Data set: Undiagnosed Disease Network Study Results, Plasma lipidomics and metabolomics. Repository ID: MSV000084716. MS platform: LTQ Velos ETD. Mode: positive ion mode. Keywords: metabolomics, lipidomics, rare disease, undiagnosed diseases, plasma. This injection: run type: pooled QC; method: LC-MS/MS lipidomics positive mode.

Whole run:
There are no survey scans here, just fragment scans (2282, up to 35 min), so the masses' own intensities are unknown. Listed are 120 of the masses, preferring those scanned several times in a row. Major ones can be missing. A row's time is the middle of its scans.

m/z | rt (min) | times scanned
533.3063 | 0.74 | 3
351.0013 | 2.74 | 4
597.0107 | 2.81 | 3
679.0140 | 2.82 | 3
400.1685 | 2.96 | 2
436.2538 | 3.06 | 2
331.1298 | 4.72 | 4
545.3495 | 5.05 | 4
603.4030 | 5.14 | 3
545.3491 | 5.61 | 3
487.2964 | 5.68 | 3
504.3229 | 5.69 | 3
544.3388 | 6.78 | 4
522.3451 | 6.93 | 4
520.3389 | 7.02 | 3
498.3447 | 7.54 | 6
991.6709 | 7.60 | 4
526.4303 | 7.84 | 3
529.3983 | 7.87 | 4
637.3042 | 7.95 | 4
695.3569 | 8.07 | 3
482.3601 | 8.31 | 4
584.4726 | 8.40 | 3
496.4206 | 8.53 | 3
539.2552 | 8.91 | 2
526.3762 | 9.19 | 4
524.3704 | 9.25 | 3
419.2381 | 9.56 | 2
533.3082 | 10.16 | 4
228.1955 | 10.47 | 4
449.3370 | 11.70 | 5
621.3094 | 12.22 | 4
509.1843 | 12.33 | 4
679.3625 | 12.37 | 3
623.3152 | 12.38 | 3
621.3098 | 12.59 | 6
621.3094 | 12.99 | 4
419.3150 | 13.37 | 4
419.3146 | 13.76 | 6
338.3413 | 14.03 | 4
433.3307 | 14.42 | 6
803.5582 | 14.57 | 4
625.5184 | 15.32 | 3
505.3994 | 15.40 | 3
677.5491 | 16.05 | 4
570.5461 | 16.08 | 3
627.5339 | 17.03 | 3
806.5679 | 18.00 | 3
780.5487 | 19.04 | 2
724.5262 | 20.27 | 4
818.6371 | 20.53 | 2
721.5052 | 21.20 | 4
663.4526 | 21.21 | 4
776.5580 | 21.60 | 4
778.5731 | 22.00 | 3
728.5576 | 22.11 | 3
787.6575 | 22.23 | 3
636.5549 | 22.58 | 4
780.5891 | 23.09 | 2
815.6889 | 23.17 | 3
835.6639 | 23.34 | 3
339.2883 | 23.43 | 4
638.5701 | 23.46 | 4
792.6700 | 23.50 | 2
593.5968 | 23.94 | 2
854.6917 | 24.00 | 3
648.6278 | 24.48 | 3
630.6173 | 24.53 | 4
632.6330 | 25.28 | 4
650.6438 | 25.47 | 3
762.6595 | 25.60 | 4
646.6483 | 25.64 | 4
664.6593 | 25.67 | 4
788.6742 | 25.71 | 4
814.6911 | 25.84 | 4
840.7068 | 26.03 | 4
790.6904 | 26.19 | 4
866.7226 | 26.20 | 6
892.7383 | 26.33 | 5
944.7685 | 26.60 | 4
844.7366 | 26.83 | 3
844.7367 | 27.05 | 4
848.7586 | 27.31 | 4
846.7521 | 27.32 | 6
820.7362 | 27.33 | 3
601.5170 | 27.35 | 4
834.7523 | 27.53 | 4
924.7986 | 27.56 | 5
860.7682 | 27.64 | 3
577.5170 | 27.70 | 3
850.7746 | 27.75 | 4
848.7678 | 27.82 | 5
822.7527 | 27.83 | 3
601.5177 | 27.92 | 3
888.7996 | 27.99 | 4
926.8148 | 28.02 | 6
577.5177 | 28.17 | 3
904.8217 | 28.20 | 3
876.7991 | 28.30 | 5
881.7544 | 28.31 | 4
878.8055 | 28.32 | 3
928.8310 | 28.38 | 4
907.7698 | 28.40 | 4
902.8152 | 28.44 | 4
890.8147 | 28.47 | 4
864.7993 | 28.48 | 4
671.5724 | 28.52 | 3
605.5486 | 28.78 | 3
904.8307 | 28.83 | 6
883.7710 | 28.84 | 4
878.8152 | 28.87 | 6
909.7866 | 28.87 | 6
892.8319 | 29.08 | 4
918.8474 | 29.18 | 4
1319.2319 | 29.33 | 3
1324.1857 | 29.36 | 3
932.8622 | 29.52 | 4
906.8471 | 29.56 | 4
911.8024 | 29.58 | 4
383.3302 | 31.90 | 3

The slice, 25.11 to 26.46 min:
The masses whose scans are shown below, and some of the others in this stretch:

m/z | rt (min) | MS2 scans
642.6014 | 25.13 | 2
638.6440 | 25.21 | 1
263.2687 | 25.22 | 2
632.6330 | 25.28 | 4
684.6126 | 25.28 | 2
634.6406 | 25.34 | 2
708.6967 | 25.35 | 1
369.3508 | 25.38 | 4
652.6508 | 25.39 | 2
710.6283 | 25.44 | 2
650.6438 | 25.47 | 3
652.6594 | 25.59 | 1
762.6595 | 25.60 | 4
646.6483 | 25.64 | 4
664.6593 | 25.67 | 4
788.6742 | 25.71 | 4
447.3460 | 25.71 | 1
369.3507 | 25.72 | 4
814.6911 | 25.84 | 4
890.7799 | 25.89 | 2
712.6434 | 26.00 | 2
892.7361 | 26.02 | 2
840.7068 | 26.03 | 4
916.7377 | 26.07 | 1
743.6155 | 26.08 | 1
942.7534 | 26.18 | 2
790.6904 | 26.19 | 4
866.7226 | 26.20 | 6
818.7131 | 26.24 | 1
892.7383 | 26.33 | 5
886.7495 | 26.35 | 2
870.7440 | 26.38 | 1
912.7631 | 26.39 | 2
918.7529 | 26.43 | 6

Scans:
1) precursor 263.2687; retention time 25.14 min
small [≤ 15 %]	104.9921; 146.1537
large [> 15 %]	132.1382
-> Tentative composition C14H35N2O2+. Confidence 0.74.
Annotated peaks:
  132.1382: C7H18NO+

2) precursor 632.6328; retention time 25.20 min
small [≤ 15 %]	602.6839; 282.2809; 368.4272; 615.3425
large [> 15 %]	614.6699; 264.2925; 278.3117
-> The ion is C42H82NO2+. A better scan would help confirm this. Some main peaks are unassigned, so the spectrum may be mixed.

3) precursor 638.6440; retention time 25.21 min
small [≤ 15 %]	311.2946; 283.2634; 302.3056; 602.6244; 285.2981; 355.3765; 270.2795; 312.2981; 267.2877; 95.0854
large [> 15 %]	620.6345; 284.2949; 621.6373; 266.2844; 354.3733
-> Likely the lipid Cer 41:0;O2 (C41H83NO3, [M+H]+). Confidence 0.80.
Annotated peaks:
  620.6345: C41H82NO2+ loss of H2O
  602.6244: C41H80NO+ loss of 2 H2O
  354.3733: C23H48NO+
  311.2946: C20H39O2+
  302.3056: C18H40NO2+
  284.2949: C18H38NO+
  283.2634: C18H35O2+
  266.2844: C18H36N+

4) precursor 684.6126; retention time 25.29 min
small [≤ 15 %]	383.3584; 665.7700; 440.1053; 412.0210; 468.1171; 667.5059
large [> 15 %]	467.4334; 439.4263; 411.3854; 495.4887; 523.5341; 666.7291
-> Tentative composition C41H82NO6+. A better scan would help confirm this.

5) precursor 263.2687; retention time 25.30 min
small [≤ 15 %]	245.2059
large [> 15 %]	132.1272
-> Tentative composition C14H35N2O2+. A better scan would help confirm this.

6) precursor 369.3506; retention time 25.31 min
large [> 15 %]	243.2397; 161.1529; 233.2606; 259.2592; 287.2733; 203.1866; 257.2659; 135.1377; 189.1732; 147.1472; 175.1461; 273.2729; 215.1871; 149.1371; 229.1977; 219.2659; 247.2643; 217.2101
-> Tentative composition C27H45+. A better scan would help confirm this. Some main peaks are unassigned, so the spectrum may be mixed.

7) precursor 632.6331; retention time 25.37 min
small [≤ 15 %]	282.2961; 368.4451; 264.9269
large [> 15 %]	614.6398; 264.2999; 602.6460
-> Tentative composition C42H82NO2+. A better scan would help confirm this. Some main peaks are unassigned, so the spectrum may be mixed.

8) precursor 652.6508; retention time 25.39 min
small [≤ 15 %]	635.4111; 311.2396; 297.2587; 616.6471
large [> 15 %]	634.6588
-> Tentative composition C42H84NO3+. What was isolated is the M+2 isotope of that ion.

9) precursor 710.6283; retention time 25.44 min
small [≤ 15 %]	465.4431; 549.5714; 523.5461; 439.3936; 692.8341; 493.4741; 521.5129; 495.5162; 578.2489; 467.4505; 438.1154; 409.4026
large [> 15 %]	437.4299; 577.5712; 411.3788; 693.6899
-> The ion is C43H84NO6+. A better scan would help confirm this. Some main peaks are unassigned, so the spectrum may be mixed.

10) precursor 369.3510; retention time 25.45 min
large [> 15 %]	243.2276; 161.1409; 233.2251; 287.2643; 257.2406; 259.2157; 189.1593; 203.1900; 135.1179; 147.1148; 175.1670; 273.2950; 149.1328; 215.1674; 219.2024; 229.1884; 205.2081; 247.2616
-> Tentative composition C27H45+. A better scan would help confirm this. Some main peaks are unassigned, so the spectrum may be mixed.

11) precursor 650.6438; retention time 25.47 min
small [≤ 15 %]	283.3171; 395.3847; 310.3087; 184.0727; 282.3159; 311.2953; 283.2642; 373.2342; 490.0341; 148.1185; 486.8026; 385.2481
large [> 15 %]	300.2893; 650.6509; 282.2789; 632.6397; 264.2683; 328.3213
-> Ranked ion formulas (unconfirmed): C42H84NO3+, score 0.54. Top candidate: [M+H]+ of C42H83NO3. Under C42H84NO3+: fragment formulas: 328.3213 C20H42NO2+, 311.2953 C20H39O2+, 300.2893 C18H38NO2+, 282.3159 C19H40N+, 282.2789 C18H36NO+, 264.2683 C18H34N+. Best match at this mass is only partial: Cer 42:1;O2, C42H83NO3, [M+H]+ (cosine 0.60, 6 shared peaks).

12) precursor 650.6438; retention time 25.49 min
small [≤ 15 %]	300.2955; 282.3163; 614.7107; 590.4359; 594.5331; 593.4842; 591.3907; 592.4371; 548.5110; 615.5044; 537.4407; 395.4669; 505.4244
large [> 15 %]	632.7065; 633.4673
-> The ion is C42H84NO3+. A better scan would help confirm this.

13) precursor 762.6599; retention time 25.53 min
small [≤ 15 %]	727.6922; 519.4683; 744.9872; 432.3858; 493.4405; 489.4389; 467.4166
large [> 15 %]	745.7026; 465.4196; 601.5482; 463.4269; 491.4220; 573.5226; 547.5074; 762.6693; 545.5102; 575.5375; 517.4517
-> Tentative composition C47H88NO6+.

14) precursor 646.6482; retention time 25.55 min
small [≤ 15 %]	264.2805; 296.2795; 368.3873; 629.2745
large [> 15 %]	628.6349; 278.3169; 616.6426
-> The ion is C43H84NO2+. A better scan would help confirm this.

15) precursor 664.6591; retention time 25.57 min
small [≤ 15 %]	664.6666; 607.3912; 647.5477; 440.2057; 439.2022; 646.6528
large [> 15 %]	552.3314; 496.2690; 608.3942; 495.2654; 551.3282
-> Tentative composition C43H86NO3+. Some main peaks are unassigned, so the spectrum may be mixed.

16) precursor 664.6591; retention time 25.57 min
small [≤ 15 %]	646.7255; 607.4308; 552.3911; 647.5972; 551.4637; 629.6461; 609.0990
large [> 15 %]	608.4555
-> Tentative composition C43H86NO3+. A better scan would help confirm this. Some main peaks are unassigned, so the spectrum may be mixed.

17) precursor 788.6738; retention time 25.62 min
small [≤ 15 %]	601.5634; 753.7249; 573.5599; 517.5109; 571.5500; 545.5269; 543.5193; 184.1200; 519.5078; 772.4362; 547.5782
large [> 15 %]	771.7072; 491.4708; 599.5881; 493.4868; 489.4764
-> Tentative composition C49H90NO6+. A better scan would help confirm this.

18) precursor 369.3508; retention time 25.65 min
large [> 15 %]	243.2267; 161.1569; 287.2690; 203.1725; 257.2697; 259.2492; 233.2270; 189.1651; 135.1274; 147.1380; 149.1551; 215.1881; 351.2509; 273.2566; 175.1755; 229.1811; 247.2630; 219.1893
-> Tentative composition C27H45+. A better scan would help confirm this. Some main peaks are unassigned, so the spectrum may be mixed.

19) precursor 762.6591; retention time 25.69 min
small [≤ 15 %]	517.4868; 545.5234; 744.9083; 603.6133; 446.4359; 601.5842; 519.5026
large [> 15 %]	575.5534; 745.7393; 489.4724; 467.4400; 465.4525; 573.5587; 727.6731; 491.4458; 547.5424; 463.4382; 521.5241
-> The ion is C47H88NO6+. A better scan would help confirm this.

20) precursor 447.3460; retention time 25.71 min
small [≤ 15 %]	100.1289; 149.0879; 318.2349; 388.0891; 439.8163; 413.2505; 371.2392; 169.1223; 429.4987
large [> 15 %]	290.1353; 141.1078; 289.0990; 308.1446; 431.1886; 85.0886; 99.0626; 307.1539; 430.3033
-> Tentative composition C28H47O4+. A better scan would help confirm this. Some main peaks are unassigned, so the spectrum may be mixed.

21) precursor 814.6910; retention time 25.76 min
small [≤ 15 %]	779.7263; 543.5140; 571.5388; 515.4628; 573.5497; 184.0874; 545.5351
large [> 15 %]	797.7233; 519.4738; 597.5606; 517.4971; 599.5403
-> Tentative composition C51H92NO6+. A better scan would help confirm this. Some main peaks are unassigned, so the spectrum may be mixed.

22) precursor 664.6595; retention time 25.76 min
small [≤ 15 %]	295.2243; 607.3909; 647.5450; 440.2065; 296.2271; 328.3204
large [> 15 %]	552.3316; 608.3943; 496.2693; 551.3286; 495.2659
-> Tentative composition C43H86NO3+. Some main peaks are unassigned, so the spectrum may be mixed.

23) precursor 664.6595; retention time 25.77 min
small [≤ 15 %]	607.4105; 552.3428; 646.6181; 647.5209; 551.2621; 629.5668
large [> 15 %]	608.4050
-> The ion is C43H86NO3+. A better scan would help confirm this. Some main peaks are unassigned, so the spectrum may be mixed.

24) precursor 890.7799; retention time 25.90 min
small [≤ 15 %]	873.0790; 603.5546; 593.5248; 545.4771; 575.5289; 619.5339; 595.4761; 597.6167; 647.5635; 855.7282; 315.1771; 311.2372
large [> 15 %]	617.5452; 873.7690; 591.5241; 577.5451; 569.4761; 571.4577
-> Tentative composition C55H104NO7+. A better scan would help confirm this.

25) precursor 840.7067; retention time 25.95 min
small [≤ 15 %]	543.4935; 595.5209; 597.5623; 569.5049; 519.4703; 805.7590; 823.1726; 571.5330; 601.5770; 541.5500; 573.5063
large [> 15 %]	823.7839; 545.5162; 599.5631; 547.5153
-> Tentative composition C53H94NO6+.

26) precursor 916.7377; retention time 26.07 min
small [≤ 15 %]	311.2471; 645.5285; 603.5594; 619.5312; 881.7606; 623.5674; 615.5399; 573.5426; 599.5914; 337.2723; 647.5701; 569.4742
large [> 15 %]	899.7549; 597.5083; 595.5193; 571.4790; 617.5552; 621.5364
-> The ion is C59H98NO6+.

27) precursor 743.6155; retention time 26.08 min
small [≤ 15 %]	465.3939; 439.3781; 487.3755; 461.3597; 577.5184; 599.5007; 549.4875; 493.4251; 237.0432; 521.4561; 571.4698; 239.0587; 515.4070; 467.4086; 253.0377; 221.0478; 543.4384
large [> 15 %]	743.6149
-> Tentative composition C45H84NaO6+.
Annotated peaks:
  743.6149: C45H84NaO6+ (precursor)
  599.5007: C37H68NaO4+
  571.4698: C35H64NaO4+
  549.4875: C35H65O4+
  543.4384: C33H60NaO4+
  521.4561: C33H61O4+
  515.4070: C31H56NaO4+
  493.4251: C31H57O4+
  487.3755: C29H52NaO4+
  465.3939: C29H53O4+
  461.3597: C27H50NaO4+
  439.3781: C27H51O4+

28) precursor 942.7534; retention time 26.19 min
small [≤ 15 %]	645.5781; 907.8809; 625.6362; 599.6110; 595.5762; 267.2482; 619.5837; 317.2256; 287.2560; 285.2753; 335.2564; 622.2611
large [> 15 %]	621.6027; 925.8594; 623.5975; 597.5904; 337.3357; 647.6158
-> Tentative composition C61H100NO6+. Confidence 0.64.
Annotated peaks:
  623.5975: C40H79O4+
  599.6110: C42H79O+

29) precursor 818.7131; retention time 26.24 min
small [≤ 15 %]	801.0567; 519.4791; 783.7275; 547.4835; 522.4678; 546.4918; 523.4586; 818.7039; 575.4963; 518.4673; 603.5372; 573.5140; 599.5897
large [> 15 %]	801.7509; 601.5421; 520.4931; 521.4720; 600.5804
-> Tentative composition C51H94NO6+. What was isolated is the M+2 isotope of that ion.

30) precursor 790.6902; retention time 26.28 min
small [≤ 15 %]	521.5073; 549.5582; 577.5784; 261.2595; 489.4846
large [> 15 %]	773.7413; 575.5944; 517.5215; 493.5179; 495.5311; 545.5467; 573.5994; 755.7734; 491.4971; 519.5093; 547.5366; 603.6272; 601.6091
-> Tentative composition C49H92NO6+. A better scan would help confirm this.

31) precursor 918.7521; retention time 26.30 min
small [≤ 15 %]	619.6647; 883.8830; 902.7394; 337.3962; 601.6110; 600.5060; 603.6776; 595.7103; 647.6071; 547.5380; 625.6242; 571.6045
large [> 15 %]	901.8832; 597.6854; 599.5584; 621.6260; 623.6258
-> Tentative composition C59H100NO6+.

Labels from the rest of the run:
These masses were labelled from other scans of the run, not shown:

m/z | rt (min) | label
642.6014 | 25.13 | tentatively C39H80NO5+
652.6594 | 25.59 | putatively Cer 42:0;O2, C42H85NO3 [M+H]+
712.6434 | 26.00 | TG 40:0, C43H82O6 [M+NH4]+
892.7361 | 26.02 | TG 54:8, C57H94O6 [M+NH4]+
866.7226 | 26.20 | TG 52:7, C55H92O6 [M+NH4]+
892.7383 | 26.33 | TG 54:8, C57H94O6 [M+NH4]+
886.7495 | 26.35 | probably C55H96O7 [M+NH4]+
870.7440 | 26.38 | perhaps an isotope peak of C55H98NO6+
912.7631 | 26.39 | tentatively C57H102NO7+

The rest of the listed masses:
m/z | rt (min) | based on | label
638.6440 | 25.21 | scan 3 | likely Cer 41:0;O2, C41H83NO3 [M+H]+
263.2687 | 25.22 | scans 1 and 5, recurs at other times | tentatively C14H35N2O2+ (perhaps background, or a peak's tail)
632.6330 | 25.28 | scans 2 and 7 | probably C42H82NO2+ (the spectrum may be mixed)
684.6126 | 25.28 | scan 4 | tentatively C41H82NO6+
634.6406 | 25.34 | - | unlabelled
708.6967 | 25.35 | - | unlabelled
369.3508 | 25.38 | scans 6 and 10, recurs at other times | tentatively C27H45+ (the spectrum may be mixed) (perhaps background, or a peak's tail)
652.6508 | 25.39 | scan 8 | perhaps an isotope peak of C42H84NO3+
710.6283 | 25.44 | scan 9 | probably C43H84NO6+ (the spectrum may be mixed)
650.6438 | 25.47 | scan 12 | probably C42H84NO3+
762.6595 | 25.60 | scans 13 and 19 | tentatively C47H88NO6+
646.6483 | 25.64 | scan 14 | probably C43H84NO2+
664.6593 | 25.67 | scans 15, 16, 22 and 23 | tentatively C43H86NO3+ (the spectrum may be mixed)
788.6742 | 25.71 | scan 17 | tentatively C49H90NO6+
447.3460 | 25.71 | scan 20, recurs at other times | tentatively C28H47O4+ (the spectrum may be mixed) (perhaps background, or a peak's tail)
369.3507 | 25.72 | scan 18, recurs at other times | tentatively C27H45+ (the spectrum may be mixed) (perhaps background, or a peak's tail)
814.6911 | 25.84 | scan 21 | tentatively C51H92NO6+ (the spectrum may be mixed)
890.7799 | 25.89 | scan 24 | tentatively C55H104NO7+
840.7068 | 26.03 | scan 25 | tentatively C53H94NO6+
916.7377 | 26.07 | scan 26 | probably C59H98NO6+
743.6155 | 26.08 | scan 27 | tentatively C45H84NaO6+
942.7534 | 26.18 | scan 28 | tentatively C61H100NO6+
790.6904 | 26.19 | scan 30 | tentatively C49H92NO6+
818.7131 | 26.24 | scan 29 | perhaps an isotope peak of C51H94NO6+
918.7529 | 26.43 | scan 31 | tentatively C59H100NO6+